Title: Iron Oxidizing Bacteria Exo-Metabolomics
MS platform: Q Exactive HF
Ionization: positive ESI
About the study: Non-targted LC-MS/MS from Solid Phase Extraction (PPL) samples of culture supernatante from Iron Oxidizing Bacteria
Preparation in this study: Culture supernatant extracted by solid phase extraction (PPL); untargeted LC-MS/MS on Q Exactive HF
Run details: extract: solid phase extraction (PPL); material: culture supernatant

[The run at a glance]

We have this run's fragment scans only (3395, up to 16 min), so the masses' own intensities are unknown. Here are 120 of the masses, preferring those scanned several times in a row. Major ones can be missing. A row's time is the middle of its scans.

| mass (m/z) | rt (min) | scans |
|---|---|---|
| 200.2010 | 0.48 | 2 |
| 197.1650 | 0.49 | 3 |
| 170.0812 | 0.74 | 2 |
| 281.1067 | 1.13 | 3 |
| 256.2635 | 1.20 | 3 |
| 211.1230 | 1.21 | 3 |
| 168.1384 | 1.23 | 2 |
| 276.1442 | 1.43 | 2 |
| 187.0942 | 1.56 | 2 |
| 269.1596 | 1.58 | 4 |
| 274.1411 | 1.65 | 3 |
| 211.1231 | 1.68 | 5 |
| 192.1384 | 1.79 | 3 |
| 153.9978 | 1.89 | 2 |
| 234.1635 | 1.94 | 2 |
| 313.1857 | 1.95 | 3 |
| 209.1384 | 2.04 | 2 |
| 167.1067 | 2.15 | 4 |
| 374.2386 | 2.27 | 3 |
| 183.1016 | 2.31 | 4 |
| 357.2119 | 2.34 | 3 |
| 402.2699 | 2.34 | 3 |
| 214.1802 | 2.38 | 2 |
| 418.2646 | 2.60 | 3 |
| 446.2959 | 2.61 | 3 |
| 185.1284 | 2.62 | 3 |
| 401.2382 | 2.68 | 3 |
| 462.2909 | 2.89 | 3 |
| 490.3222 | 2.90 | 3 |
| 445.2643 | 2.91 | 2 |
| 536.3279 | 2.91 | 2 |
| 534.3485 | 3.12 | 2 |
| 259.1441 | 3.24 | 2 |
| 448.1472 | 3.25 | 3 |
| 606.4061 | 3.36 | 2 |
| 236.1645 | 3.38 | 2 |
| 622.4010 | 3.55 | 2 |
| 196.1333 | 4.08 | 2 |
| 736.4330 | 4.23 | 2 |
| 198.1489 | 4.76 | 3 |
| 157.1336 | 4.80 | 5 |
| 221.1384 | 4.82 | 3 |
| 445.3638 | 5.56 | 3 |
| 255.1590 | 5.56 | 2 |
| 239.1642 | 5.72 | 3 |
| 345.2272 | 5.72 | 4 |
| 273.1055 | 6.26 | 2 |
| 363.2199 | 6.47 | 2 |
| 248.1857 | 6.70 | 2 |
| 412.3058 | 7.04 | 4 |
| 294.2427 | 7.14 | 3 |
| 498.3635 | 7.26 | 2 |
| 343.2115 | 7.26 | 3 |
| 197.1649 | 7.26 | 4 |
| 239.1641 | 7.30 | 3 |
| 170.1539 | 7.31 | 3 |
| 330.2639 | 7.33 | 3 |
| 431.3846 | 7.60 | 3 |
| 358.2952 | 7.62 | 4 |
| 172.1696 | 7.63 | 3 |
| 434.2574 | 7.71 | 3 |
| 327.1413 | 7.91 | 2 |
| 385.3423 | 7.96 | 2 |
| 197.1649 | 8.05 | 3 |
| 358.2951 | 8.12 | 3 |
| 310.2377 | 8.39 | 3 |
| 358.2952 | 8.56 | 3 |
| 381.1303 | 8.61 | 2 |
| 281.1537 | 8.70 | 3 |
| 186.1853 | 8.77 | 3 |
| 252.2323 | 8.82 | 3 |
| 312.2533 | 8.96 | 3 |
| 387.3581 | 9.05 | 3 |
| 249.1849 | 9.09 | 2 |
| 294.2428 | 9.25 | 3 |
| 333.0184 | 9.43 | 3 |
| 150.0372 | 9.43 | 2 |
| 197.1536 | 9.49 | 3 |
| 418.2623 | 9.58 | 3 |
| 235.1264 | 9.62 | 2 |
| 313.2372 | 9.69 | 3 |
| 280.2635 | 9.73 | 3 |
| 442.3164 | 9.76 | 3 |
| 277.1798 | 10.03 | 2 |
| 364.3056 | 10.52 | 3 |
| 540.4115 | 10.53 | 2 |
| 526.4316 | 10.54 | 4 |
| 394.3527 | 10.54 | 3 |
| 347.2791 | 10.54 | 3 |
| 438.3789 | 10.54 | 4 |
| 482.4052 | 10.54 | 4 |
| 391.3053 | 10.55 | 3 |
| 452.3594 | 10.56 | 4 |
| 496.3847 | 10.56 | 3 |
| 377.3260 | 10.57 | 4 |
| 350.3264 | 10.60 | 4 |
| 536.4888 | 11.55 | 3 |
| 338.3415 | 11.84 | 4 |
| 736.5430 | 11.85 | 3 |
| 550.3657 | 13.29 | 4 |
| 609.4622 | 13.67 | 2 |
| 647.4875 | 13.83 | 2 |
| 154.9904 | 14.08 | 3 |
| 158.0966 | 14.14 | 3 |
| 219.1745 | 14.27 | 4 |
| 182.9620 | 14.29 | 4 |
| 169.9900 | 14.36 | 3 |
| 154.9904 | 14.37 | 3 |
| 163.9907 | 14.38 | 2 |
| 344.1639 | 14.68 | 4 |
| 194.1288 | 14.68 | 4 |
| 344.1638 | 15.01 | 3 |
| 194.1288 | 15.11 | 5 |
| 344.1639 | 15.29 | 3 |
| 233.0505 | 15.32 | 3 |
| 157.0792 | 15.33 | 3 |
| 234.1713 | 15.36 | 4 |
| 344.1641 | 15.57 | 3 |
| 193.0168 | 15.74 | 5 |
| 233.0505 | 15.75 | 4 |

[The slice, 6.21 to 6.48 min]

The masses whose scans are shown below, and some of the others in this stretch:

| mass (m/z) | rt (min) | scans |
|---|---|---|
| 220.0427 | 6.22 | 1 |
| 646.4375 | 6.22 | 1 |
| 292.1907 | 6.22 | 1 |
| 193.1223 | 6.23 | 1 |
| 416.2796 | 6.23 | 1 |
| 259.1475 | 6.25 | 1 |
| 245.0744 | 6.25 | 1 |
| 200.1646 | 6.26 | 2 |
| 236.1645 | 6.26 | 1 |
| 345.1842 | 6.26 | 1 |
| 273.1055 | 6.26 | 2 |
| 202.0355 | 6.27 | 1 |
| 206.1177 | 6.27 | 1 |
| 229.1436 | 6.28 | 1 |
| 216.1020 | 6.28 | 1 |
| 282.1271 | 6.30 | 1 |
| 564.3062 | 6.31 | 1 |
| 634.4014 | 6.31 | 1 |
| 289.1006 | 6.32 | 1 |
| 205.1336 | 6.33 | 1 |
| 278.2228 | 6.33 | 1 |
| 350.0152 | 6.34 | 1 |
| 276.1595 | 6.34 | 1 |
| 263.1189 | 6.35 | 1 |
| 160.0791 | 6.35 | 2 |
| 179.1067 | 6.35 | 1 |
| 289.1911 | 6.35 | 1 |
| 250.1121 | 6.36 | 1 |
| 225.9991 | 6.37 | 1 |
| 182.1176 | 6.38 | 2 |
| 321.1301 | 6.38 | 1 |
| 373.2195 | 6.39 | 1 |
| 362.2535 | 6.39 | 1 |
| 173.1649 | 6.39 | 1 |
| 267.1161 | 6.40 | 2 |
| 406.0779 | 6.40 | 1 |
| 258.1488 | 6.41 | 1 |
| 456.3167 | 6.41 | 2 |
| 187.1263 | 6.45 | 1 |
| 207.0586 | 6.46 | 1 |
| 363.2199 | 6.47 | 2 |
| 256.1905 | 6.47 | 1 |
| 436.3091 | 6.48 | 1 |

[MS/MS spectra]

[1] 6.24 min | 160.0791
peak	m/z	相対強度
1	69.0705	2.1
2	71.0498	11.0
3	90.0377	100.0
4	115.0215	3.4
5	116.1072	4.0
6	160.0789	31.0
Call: The ion is C7H14NOS+. Confidence 1.00.
Annotated peaks: 71.0498 = C4H7O+ | 90.0377 = C3H8NS+ | 160.0789 = C7H14NOS+ (precursor)

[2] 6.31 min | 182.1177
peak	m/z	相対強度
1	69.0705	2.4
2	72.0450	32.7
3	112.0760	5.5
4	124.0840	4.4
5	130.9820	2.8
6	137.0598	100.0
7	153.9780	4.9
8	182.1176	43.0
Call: The ion is C10H16NO2+. Confidence 0.99.
Annotated peaks: 72.0450 = C3H6NO+ | 112.0760 = C6H10NO+ | 137.0598 = C8H9O2+ | 182.1176 = C10H16NO2+ (precursor)

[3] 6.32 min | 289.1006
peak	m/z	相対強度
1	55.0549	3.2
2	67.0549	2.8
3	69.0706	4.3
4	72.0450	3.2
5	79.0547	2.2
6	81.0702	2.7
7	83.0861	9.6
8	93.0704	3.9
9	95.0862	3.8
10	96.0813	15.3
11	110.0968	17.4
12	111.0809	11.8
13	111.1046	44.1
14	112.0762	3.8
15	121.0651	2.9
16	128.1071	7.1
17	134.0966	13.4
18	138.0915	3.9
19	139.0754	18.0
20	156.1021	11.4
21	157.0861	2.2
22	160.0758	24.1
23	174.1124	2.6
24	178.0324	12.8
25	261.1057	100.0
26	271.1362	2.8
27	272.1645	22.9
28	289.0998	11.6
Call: Tentative formulas, best first: C15H17N2O2S+ 0.75; C9H18N2NaO7+ 0.12. The first would be C15H16N2O2S as [M+H]+. If C15H17N2O2S+: fragments: 261.1057 C14H17N2OS+, 178.0324 C9H8NOS+, 160.0758 C10H10NO+, 139.0754 C8H11O2+, 134.0966 C9H12N+, 111.0809 C7H11O+, 110.0968 C7H12N+, 96.0813 C6H10N+, 83.0861 C6H11+, 69.0706 C5H9+. Precursor loses CO to 261.1057.

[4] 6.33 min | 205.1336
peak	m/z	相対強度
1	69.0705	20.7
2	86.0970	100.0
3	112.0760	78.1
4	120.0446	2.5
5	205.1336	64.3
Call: The ion is C12H17N2O+. Confidence 1.00. Class: Benzene and substituted derivatives.
Annotated peaks: 69.0705 = C5H9+ | 86.0970 = C5H12N+ | 112.0760 = C6H10NO+ | 205.1336 = C12H17N2O+ (precursor)

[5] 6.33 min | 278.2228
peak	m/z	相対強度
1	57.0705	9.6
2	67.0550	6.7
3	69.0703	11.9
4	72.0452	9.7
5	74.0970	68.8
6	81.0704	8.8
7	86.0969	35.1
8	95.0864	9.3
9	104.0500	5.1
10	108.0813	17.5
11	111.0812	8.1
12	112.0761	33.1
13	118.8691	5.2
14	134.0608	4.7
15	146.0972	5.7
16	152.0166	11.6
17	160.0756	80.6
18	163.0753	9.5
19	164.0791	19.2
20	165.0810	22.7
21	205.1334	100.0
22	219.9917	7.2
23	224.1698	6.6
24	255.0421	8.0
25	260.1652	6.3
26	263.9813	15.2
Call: Low-mass fragments fit 146.0972 C10H12N+, 112.0761 C6H10NO+, 111.0812 C7H11O+, 108.0813 C7H10N+, 104.0500 C7H6N+, 86.0969 C5H12N+, 81.0704 C6H9+, 74.0970 C4H12N+, 69.0703 C5H9+, 57.0705 C4H9+.

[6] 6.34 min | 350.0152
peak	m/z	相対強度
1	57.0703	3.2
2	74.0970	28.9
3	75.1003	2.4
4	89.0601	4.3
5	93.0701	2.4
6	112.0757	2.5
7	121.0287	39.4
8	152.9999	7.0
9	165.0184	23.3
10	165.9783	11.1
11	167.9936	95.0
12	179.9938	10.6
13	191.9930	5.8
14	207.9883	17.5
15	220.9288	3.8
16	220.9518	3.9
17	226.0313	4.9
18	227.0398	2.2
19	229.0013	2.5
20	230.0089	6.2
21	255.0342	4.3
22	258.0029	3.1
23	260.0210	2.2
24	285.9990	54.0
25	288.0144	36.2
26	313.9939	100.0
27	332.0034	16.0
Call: C15H12NO5S2+; most likely C15H11NO5S2 as [M+H]+. No structure assigned. Confidence 0.91. Class: Benzothiazoles.
Annotated peaks: 121.0287 = C7H5O2+ | 152.9999 = C7H5O2S+ | 165.0184 = C8H5O4+ | 207.9883 = C9H6NOS2+ | 285.9990 = C14H8NO2S2+ | 313.9939 = C15H8NO3S2+

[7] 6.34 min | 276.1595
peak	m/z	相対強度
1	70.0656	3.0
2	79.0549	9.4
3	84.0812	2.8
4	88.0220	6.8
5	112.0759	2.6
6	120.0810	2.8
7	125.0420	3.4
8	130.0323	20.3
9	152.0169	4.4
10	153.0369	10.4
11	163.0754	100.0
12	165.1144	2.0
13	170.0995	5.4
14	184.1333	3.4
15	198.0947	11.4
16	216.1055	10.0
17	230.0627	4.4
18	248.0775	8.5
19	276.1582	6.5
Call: The ion is C16H22NO3+. Confidence 0.91.
Annotated peaks: 79.0549 = C6H7+ | 163.0754 = C10H11O2+ | 276.1582 = C16H22NO3+ (precursor)

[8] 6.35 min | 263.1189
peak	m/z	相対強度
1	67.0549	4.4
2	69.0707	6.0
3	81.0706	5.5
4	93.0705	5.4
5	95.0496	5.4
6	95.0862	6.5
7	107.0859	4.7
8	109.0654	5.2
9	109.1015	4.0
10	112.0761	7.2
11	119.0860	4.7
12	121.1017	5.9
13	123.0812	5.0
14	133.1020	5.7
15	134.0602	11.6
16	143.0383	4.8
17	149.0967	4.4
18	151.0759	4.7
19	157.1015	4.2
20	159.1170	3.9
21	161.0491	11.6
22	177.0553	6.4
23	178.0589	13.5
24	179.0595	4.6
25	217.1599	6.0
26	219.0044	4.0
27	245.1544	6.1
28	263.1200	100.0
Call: Low-mass fragments fit 159.1170 C12H15+, 157.1015 C12H13+, 149.0967 C10H13O+, 133.1020 C10H13+, 123.0812 C8H11O+, 121.1017 C9H13+, 119.0860 C9H11+, 112.0761 C6H10NO+, 109.1015 C8H13+, 109.0654 C7H9O+, 107.0859 C8H11+, 95.0862 C7H11+, 95.0496 C6H7O+, 93.0705 C7H9+, 81.0706 C6H9+.

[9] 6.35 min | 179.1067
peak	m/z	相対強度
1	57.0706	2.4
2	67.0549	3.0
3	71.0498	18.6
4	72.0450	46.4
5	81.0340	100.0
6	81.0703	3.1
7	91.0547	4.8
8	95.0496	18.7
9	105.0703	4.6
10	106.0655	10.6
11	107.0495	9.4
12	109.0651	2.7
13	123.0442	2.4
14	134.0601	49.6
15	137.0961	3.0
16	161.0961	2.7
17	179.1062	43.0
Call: The ion is C11H15O2+. Confidence 1.00.
Annotated peaks: 71.0498 = C4H7O+ | 81.0340 = C5H5O+ | 91.0547 = C7H7+ | 95.0496 = C6H7O+ | 105.0703 = C8H9+ | 107.0495 = C7H7O+ | 179.1062 = C11H15O2+ (precursor)

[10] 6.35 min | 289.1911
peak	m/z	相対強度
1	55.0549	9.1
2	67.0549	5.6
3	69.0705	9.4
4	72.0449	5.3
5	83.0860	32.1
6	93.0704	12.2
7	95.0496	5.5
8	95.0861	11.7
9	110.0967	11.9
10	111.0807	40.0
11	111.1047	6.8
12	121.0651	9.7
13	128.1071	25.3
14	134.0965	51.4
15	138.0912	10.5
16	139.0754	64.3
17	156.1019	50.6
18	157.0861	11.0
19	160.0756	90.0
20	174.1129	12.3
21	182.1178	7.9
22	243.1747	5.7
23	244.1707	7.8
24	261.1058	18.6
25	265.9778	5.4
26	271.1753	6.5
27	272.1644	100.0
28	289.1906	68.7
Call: C17H25N2O2+; most likely C17H24N2O2 as [M+H]+. No structure assigned. Confidence 0.85.
Annotated peaks: 55.0549 = C4H7+ | 67.0549 = C5H7+ | 69.0705 = C5H9+ | 72.0449 = C3H6NO+ | 83.0860 = C6H11+ | 93.0704 = C7H9+ | 95.0496 = C6H7O+ | 95.0861 = C7H11+ | 110.0967 = C7H12N+ | 111.0807 = C7H11O+ | 121.0651 = C8H9O+ | 128.1071 = C7H14NO+ | 134.0965 = C9H12N+ | 138.0912 = C8H12NO+ | 139.0754 = C8H11O2+ | 156.1019 = C8H14NO2+ | 160.0756 = C10H10NO+ | 182.1178 = C10H16NO2+ | 244.1707 = C16H22NO+ | 272.1644 = C17H22NO2+ | 289.1906 = C17H25N2O2+ (precursor)

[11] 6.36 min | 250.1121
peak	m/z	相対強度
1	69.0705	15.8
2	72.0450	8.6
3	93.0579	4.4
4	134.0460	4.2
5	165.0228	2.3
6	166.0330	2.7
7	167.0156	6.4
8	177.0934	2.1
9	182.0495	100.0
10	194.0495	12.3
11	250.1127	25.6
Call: [M+H]+ of C11H15N5S; best candidate, uncertain: N-(3-methylbut-2-enyl)-2-methylsulfanyl-7H-purin-6-amine, CSc1nc(NCC=C(C)C)c2[nH]cnc2n1. Confidence 0.60.
Annotated peaks: 69.0705 = C5H9+ | 134.0460 = C5H4N5+ | 182.0495 = C6H8N5S+ | 194.0495 = C7H8N5S+ | 250.1127 = C11H16N5S+ (precursor)
Chance of each structure for C11H15N5S [M+H]+: N-(3-methylbut-2-enyl)-2-methylsulfanyl-7H-purin-6-amine, CSc1nc(NCC=C(C)C)c2[nH]cnc2n1 (0.60) | other (0.40)

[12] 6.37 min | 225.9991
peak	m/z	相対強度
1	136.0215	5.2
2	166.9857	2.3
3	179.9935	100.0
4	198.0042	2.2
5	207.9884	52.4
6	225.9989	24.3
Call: [M+H]+ of C9H7NO2S2, probably 2-(1,3-benzothiazol-2-ylsulfanyl)acetic acid, O=C(O)CSc1nc2ccccc2s1. Confidence 0.79. Class: Benzothiazoles.
Annotated peaks: 136.0215 = C7H6NS+ (*c1nc2ccccc2s1) | 179.9935 = C8H6NS2+ | 207.9884 = C9H6NOS2+ | 225.9989 = C9H8NO2S2+ (precursor)
Chance of each structure for C9H7NO2S2 [M+H]+: 2-(1,3-benzothiazol-2-ylsulfanyl)acetic acid, O=C(O)CSc1nc2ccccc2s1 (0.79) | other (0.21)

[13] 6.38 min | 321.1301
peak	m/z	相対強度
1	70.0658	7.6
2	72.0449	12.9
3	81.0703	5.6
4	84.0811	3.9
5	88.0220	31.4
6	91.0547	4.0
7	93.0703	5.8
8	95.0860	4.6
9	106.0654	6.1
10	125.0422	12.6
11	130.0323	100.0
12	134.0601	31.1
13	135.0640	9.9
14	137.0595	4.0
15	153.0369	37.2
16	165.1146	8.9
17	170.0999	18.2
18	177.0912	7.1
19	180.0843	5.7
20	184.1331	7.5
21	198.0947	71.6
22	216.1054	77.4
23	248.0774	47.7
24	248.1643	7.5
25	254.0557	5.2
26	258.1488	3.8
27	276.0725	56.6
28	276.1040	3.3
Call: Tentative formulas, best first: C13H25N2O3S2+ 0.55. The first would be C13H24N2O3S2 as [M+H]+. If C13H25N2O3S2+: assigned ions: 276.0725 C11H18NO3S2+, 248.0774 C10H18NO2S2+, 216.1054 C10H18NO2S+, 198.0947 C10H16NOS+, 184.1331 C10H18NO2+, 180.0843 C10H14NS+, 177.0912 C11H13O2+, 170.0999 C9H16NS+, 153.0369 C8H9OS+, 134.0601 C8H8NO+, 130.0323 C5H8NOS+, 125.0422 C7H9S+, 106.0654 C7H8N+, 95.0860 C7H11+, 93.0703 C7H9+, 91.0547 C7H7+, 88.0220 C3H6NS+, 81.0703 C6H9+, 72.0449 C3H6NO+, 70.0658 C4H8N+. Precursor loses C2H7N to 276.0725.

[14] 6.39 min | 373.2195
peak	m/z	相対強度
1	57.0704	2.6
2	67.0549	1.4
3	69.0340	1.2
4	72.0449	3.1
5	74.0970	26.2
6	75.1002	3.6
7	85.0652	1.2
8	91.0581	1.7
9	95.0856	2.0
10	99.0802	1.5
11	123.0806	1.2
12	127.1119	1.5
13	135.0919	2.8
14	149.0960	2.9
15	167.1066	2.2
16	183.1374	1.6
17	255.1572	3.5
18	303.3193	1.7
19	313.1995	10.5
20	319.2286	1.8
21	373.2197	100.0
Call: Tentative composition C17H34NaO7+. This ion alone may not settle the call.

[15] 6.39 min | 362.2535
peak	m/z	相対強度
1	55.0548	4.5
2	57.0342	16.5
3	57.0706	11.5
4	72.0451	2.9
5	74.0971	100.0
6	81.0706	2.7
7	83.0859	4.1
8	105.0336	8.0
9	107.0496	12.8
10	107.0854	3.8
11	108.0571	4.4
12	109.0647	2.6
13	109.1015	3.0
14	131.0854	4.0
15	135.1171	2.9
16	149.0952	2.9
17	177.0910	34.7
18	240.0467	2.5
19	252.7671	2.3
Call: Tentative composition C18H36NO6+. This ion alone may not settle the call. Confidence 0.54.
Annotated peaks: 55.0548 = C4H7+ | 57.0342 = C3H5O+ | 57.0706 = C4H9+ | 83.0859 = C6H11+ | 105.0336 = C7H5O+ | 107.0496 = C7H7O+ | 131.0854 = C10H11+ | 177.0910 = C11H13O2+

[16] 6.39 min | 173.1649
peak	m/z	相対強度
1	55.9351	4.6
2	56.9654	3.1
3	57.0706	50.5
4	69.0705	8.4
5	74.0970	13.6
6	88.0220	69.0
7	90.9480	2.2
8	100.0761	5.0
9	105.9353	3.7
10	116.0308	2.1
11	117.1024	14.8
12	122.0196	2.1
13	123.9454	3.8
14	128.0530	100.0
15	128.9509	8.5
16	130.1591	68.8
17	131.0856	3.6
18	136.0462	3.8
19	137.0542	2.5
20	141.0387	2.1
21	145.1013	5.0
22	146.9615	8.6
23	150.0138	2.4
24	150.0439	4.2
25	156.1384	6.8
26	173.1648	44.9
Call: C9H21N2O+; most likely C9H20N2O as [M+H]+. No structure assigned.

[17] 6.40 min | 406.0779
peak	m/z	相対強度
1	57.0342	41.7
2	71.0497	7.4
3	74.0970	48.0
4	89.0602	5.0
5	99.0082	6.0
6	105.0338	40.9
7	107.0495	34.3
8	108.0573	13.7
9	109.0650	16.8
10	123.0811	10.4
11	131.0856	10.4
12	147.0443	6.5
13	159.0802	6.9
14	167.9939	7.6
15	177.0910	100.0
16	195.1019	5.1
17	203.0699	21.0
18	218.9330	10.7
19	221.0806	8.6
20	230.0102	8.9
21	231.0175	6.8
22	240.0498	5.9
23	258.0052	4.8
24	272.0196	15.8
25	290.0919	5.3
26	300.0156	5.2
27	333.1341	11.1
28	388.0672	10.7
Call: Precursor loses H2O to 388.0672. Low-mass fragments fit 131.0856 C10H11+, 123.0811 C8H11O+, 109.0650 C7H9O+, 107.0495 C7H7O+, 99.0082 C4H3O3+, 74.0970 C4H12N+, 71.0497 C4H7O+.

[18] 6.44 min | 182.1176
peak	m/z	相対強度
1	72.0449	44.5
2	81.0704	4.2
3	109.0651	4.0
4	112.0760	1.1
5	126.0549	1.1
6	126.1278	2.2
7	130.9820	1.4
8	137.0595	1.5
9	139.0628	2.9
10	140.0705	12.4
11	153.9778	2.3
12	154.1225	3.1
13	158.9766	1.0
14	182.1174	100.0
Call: The ion is C10H16NO2+. Confidence 0.98.
Annotated peaks: 72.0449 = C3H6NO+ | 81.0704 = C6H9+ | 109.0651 = C7H9O+ | 126.1278 = C8H16N+ | 140.0705 = C7H10NO2+ | 154.1225 = C9H16NO+ | 182.1174 = C10H16NO2+ (precursor)

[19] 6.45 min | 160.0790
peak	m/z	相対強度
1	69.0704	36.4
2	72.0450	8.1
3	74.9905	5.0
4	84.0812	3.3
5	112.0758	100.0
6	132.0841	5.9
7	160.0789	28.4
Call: The ion is C7H14NOS+. Confidence 1.00.
Annotated peaks: 69.0704 = C5H9+ | 72.0450 = C3H6NO+ | 74.9905 = C2H3OS+ | 112.0758 = C6H10NO+ | 132.0841 = C6H14NS+ | 160.0789 = C7H14NOS+ (precursor)

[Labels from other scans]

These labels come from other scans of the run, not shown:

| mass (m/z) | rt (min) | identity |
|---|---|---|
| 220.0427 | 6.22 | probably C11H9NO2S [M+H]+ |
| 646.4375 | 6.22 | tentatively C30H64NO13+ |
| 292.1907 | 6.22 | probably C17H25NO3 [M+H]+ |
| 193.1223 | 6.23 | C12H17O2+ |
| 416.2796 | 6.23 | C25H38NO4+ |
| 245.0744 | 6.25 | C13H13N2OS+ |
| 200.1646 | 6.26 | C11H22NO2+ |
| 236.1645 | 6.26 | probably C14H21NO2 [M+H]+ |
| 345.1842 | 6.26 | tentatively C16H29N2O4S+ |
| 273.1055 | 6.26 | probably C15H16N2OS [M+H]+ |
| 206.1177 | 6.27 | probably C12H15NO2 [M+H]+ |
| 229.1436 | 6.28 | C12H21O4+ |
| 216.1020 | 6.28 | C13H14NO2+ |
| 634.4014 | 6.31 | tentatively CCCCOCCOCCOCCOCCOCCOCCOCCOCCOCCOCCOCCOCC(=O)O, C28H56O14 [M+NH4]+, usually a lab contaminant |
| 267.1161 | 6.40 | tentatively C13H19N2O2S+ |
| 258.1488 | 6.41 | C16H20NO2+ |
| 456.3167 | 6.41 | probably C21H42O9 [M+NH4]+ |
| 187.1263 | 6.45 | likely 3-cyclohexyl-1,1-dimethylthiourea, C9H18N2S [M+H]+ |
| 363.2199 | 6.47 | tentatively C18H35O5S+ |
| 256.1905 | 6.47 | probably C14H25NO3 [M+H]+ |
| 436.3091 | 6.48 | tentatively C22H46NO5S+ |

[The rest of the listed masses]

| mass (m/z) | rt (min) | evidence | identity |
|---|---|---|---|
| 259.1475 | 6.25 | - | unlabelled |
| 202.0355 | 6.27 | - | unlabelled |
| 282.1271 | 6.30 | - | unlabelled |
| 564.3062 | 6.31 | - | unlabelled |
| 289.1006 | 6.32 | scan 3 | unlabelled |
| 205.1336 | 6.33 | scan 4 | C12H17N2O+ |
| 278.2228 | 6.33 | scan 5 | unlabelled |
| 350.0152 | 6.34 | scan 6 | probably C15H11NO5S2 [M+H]+ |
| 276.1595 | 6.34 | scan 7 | C16H22NO3+ |
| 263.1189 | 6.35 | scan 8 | unlabelled |
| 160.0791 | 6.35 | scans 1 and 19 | C7H14NOS+ |
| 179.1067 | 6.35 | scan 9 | C11H15O2+ |
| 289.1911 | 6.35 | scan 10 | probably C17H24N2O2 [M+H]+ |
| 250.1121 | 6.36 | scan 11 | tentatively N-(3-methylbut-2-enyl)-2-methylsulfanyl-7H-purin-6-amine, C11H15N5S [M+H]+ |
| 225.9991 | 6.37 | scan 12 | likely 2-(1,3-benzothiazol-2-ylsulfanyl)acetic acid, C9H7NO2S2 [M+H]+, usually a lab contaminant |
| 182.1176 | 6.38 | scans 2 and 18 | C10H16NO2+ |
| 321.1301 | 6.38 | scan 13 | unlabelled |
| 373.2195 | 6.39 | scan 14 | tentatively C17H34NaO7+ |
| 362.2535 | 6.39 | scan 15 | tentatively C18H36NO6+ |
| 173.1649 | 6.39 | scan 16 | probably C9H20N2O [M+H]+ |
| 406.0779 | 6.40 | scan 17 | unlabelled |
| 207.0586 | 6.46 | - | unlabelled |